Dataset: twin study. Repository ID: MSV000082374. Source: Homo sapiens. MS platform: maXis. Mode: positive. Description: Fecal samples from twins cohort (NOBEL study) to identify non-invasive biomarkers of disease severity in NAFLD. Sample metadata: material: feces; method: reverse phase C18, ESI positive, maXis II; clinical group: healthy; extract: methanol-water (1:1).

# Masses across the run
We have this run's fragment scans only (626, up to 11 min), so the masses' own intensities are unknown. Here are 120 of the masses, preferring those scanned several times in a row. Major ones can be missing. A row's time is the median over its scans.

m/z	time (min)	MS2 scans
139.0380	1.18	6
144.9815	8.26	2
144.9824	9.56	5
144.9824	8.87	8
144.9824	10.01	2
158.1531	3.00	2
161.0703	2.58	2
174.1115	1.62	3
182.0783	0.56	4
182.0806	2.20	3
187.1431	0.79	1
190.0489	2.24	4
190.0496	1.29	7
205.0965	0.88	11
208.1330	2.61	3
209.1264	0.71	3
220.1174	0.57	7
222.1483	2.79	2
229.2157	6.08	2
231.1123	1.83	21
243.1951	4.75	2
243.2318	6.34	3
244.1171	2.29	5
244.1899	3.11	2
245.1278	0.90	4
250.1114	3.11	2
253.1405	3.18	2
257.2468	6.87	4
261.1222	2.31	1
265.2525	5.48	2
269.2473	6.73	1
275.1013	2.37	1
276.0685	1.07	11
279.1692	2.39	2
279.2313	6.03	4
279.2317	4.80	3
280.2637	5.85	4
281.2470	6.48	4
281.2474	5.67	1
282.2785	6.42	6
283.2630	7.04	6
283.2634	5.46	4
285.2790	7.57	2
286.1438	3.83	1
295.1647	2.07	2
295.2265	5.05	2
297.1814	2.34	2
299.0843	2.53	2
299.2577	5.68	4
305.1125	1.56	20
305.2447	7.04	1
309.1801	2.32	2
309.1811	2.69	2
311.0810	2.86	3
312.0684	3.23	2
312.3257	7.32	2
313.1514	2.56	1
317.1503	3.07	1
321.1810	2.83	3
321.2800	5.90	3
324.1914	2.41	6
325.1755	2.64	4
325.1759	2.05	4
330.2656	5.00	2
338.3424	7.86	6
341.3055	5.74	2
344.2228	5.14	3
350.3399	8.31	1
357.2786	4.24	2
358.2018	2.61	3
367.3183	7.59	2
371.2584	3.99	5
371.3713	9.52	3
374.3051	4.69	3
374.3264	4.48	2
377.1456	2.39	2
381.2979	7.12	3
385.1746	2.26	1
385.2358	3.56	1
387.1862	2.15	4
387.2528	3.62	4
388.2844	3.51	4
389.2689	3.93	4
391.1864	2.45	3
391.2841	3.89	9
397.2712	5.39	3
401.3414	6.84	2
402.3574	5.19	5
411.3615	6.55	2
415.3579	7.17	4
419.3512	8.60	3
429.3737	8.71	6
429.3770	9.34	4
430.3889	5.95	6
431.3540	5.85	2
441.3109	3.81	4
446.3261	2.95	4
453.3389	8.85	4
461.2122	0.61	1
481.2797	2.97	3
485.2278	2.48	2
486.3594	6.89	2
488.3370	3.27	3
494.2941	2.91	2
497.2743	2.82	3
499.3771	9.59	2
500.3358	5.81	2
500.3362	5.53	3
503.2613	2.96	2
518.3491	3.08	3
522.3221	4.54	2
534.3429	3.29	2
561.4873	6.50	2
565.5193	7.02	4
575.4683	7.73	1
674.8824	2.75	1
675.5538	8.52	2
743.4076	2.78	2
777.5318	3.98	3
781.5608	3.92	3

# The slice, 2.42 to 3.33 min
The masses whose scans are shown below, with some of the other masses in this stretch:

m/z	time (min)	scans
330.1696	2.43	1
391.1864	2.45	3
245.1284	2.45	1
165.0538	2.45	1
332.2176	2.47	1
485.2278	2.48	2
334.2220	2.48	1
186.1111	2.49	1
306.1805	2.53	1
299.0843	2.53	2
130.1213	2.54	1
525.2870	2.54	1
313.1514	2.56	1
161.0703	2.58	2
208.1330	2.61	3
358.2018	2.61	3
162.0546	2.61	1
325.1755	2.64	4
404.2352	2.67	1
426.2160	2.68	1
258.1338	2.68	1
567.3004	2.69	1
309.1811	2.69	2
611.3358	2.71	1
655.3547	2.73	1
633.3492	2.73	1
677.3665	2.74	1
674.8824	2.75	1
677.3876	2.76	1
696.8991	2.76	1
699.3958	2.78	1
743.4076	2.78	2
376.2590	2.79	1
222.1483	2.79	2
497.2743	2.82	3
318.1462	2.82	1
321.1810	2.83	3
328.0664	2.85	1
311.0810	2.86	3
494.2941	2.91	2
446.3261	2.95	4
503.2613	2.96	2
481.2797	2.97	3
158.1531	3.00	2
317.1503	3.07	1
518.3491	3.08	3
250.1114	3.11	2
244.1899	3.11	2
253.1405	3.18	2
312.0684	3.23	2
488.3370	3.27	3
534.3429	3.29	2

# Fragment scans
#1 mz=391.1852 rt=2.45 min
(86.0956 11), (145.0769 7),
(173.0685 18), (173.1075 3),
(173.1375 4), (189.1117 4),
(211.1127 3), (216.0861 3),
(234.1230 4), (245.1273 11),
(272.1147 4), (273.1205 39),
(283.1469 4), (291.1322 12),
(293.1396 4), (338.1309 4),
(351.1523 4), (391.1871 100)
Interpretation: Mass differences fit C6H10O4 to 245.1273. Low-mass fragments fit 86.0956 C5H12N+. Often a marker: 86.0956 (leucine or isoleucine immonium); isomers are possible. Formula: undetermined. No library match.

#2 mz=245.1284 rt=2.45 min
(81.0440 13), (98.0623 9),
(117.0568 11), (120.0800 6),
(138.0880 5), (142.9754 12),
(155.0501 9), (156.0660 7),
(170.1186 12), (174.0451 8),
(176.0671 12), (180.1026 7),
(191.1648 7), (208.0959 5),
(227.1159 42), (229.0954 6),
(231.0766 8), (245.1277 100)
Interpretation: Mass differences fit H2O to 227.1159. Composition C14H17N2O2+; not identified further.

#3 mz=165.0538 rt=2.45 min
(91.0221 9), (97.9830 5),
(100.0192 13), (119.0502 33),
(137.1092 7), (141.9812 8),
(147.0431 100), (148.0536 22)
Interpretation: Mass differences fit H2O to 147.0431. Composition C9H9O3+; not identified further. Class: Cinnamic acids and derivatives. This scan alone may not settle the call.

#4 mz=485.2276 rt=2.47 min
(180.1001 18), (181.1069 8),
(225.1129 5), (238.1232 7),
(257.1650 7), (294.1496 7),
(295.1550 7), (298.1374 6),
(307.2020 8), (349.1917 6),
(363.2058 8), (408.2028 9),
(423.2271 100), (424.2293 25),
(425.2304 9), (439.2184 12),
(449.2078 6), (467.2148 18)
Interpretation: Mass differences fit H2O to 467.2148, CH2O2 to 439.2184. Formula: undetermined. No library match.

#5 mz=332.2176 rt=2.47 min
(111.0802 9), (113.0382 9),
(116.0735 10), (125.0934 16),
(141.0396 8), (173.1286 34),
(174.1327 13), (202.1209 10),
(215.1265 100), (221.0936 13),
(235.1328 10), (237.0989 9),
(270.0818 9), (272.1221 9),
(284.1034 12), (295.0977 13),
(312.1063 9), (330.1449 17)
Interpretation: Best ion formula, uncertain: C15H30N3O5+.
Possible structures for C15H29N3O5 [M+H]+ (probability): Ser-Leu-Leu, CC(C)CC(NC(=O)C(CC(C)C)NC(=O)C(N)CO)C(=O)O: 7%; Thr-Val-Leu, CC(C)CC(NC(=O)C(NC(=O)C(N)C(C)O)C(C)C)C(=O)O: 6%; Ser-Ile-Leu, CCC(C)C(NC(=O)C(N)CO)C(=O)NC(CC(C)C)C(=O)O: 5%; Ser-Ile-Ile, CCC(C)C(NC(=O)C(NC(=O)C(N)CO)C(C)CC)C(=O)O: 4%; other: 78%

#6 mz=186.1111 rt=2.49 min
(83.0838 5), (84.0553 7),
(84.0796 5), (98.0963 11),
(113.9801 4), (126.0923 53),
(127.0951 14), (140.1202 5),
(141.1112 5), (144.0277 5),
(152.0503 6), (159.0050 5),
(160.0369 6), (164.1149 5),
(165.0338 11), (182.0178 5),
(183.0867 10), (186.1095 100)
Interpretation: Low-mass fragments fit 98.0963 C6H12N+, 84.0796 C5H10N+. Formula: undetermined. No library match.

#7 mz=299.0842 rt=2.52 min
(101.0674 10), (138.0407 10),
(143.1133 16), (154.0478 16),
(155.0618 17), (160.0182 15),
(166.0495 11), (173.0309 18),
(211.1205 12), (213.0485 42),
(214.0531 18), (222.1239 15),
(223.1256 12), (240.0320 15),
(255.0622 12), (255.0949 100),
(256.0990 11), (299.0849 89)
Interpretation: Best ion formula, uncertain: C16H15N2O2S+. This scan alone may not settle the call.

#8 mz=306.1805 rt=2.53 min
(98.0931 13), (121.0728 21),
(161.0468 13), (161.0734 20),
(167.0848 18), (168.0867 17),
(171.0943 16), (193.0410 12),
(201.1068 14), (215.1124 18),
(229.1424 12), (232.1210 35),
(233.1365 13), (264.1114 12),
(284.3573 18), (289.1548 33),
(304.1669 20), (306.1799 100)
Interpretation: Best ion formula, uncertain: C16H24N3O3+.

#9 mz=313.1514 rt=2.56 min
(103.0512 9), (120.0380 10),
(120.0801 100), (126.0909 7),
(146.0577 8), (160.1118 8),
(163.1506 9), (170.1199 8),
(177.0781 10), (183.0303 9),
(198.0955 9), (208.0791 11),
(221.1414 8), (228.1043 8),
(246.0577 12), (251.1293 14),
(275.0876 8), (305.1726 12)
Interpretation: Low-mass fragments fit 160.1118 C11H14N+, 120.0801 C8H10N+. Often a marker: 120.0801 (phenylalanine immonium); isomers are possible. Formula: undetermined. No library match.

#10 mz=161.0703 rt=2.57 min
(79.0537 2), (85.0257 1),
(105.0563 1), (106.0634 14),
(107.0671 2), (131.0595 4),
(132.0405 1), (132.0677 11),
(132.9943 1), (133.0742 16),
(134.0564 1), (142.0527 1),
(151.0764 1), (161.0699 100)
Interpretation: Mass differences fit CO to 133.0742, CH2O to 131.0595. Composition C9H9N2O+; not identified further. This scan alone may not settle the call.

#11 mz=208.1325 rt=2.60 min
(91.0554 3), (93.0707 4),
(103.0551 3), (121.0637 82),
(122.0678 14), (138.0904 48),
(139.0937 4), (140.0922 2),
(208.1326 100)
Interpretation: Composition C12H18NO2+; not identified further. This scan alone may not settle the call.

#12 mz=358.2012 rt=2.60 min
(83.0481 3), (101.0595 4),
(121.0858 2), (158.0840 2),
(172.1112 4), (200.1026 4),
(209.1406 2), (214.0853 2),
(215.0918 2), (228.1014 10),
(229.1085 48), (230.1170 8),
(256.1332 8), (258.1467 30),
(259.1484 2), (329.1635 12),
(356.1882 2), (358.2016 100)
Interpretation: Best ion formula, uncertain: C21H28NO4+.

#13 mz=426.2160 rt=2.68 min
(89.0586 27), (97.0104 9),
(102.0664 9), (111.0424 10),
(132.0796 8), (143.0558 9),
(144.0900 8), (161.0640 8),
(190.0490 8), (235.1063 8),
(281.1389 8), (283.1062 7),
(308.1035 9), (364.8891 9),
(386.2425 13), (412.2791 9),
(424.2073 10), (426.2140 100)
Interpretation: Low-mass fragments fit 132.0796 C9H10N+, 89.0586 C4H9O2+. Often a marker: 89.0586 (polyethylene glycol unit); isomers are possible. Formula: undetermined. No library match.

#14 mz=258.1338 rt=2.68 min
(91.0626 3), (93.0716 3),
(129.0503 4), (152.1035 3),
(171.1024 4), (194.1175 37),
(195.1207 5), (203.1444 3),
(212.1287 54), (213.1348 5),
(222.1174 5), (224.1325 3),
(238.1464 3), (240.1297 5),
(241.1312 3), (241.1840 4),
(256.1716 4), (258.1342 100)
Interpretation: Mass differences fit CH2O2 to 212.1287, CH2O2 + H2O to 194.1175. Best ion formula, uncertain: C12H20NO5+.

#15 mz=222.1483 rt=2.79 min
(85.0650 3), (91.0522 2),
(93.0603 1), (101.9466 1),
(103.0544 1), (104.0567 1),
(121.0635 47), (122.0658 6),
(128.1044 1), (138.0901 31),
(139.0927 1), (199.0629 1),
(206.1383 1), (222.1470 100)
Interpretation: Composition C13H20NO2+; not identified further. This scan alone may not settle the call.

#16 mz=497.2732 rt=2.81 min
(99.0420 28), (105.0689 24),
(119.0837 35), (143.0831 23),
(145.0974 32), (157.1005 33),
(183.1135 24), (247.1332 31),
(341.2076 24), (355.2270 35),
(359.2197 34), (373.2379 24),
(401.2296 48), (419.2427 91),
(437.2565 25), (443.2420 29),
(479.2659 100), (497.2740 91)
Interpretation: Mass differences fit 3 H2O to 443.2420. Best ion formula, uncertain: C26H41O9+.

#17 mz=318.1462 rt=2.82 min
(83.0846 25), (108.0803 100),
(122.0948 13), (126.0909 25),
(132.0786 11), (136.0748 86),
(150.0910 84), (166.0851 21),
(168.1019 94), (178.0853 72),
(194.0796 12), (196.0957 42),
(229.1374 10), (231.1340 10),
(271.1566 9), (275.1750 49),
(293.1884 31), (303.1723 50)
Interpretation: Low-mass fragments fit 150.0910 C9H12NO+, 108.0803 C7H10N+, 83.0846 C6H11+. Tentative formulas, best first: C14H25NO5P+ 0.51. The first would be C14H24NO5P as [M+H]+. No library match.

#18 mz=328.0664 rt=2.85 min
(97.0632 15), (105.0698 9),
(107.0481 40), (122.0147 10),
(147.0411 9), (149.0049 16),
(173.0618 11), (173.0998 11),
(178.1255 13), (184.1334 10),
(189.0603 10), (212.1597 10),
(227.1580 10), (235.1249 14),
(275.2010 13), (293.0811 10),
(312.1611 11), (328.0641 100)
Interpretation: Low-mass fragments fit 105.0698 C8H9+. Formula: undetermined. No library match.

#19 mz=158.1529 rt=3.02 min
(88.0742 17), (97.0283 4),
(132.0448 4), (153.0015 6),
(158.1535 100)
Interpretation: C9H20NO+; most likely C9H19NO as [M+H]+. No structure assigned. This scan alone may not settle the call.
Possible structures for C9H19NO [M+H]+ (probability): Nonanamide, CCCCCCCCC(N)=O: 23%; other: 77%

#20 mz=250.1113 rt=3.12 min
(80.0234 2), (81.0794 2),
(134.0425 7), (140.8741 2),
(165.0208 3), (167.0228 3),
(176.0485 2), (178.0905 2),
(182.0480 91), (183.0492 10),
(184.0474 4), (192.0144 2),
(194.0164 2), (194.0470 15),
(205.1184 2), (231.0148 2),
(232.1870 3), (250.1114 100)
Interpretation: Mass differences fit C4H8 to 194.0470, C5H8 to 182.0480. Tentatively N-(3-methylbut-2-enyl)-2-methylsulfanyl-7H-purin-6-amine, CSc1nc(NCC=C(C)C)c2[nH]cnc2n1 (C11H15N5S, [M+H]+). This scan alone may not settle the call.
Possible structures for C11H15N5S [M+H]+ (probability): N-(3-methylbut-2-enyl)-2-methylsulfanyl-7H-purin-6-amine, CSc1nc(NCC=C(C)C)c2[nH]cnc2n1: 53%; other: 47%

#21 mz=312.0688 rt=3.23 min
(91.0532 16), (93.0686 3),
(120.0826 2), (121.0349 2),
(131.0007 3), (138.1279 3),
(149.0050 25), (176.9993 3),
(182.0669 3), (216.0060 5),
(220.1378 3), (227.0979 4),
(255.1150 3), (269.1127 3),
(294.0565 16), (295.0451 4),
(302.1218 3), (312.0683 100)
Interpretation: Mass differences fit H2O to 294.0565. Low-mass fragments fit 93.0686 C7H9+, 91.0532 C7H7+. Often a marker: 91.0532 (benzyl or tropylium); isomers are possible. Formula: undetermined. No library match.

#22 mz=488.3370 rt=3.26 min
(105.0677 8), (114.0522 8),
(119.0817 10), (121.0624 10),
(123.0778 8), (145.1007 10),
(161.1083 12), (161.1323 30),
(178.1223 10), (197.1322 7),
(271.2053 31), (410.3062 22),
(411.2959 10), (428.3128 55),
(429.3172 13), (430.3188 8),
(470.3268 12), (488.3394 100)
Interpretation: Mass differences fit H2O to 470.3268, C2H4O2 to 428.3128. Low-mass fragments fit 161.1323 C12H17+, 145.1007 C11H13+. Formula: undetermined. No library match.

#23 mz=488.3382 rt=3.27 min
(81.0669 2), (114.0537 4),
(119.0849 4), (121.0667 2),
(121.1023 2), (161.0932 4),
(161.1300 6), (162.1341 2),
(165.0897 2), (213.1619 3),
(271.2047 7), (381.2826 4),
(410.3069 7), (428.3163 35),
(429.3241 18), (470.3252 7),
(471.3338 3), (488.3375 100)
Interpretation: Mass differences fit H2O to 470.3252, C2H4O2 to 428.3163. Best ion formula, uncertain: C29H46NO5+. This scan alone may not settle the call.

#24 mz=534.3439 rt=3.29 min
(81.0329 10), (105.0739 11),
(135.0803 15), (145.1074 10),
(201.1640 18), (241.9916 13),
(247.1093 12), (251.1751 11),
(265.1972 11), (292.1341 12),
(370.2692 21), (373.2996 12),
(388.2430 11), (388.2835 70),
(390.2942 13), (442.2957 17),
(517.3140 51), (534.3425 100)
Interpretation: Mass differences fit NH3 to 517.3140, C6H10O4 to 388.2835. Low-mass fragments fit 145.1074 C5H13N4O+, 135.0803 C9H11O+. Formula: undetermined. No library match.

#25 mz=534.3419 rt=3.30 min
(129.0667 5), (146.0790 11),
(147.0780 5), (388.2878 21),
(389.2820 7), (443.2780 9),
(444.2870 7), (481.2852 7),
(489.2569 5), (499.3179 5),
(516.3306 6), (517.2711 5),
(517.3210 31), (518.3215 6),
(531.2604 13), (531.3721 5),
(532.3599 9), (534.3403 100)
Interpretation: Mass differences fit H2O to 516.3306, C3H9NO2 to 443.2780. Formula: undetermined. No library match.

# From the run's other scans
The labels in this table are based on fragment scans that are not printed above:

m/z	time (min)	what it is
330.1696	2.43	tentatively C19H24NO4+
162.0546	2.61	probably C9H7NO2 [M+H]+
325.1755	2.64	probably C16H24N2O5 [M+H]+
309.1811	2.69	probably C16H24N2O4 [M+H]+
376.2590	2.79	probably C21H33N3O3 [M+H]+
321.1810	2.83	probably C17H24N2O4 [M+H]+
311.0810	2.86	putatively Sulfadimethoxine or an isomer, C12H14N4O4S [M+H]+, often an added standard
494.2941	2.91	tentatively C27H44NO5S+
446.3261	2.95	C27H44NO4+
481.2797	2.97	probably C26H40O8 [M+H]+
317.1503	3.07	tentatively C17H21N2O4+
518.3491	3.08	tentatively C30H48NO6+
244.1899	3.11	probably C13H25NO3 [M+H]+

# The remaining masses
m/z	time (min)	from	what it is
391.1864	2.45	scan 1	unknown
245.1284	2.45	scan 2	probably C14H17N2O2+
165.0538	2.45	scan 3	probably C9H9O3+
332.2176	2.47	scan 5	tentatively C15H30N3O5+
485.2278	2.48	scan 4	unknown
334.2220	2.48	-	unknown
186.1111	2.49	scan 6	unknown
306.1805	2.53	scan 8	tentatively C16H24N3O3+
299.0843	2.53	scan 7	tentatively C16H15N2O2S+
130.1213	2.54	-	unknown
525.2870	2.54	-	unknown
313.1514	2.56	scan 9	unknown
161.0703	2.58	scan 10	probably C9H9N2O+
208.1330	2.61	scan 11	probably C12H18NO2+
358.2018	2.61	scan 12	tentatively C21H28NO4+
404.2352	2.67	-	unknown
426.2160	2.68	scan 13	unknown
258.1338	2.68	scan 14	tentatively C12H20NO5+
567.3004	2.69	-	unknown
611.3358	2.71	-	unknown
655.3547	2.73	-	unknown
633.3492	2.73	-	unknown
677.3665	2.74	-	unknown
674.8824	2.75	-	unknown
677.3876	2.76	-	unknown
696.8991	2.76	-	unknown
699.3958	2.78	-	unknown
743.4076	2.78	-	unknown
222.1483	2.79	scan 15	probably C13H20NO2+
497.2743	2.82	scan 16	tentatively C26H41O9+
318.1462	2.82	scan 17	unknown
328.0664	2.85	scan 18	unknown
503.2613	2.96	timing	probably [M+Na]+ of the molecule that gives 481.2797 (C26H40O8)
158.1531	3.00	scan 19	probably C9H19NO [M+H]+
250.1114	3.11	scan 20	tentatively N-(3-methylbut-2-enyl)-2-methylsulfanyl-7H-purin-6-amine, C11H15N5S [M+H]+
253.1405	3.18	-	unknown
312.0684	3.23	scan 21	unknown
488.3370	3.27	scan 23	tentatively C29H46NO5+
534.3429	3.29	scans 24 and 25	unknown

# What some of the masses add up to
- At 2.97 min, 2 masses probably come from one molecule, C26H40O8: 481.2797 [M+H]+ and 503.2613 [M+Na]+.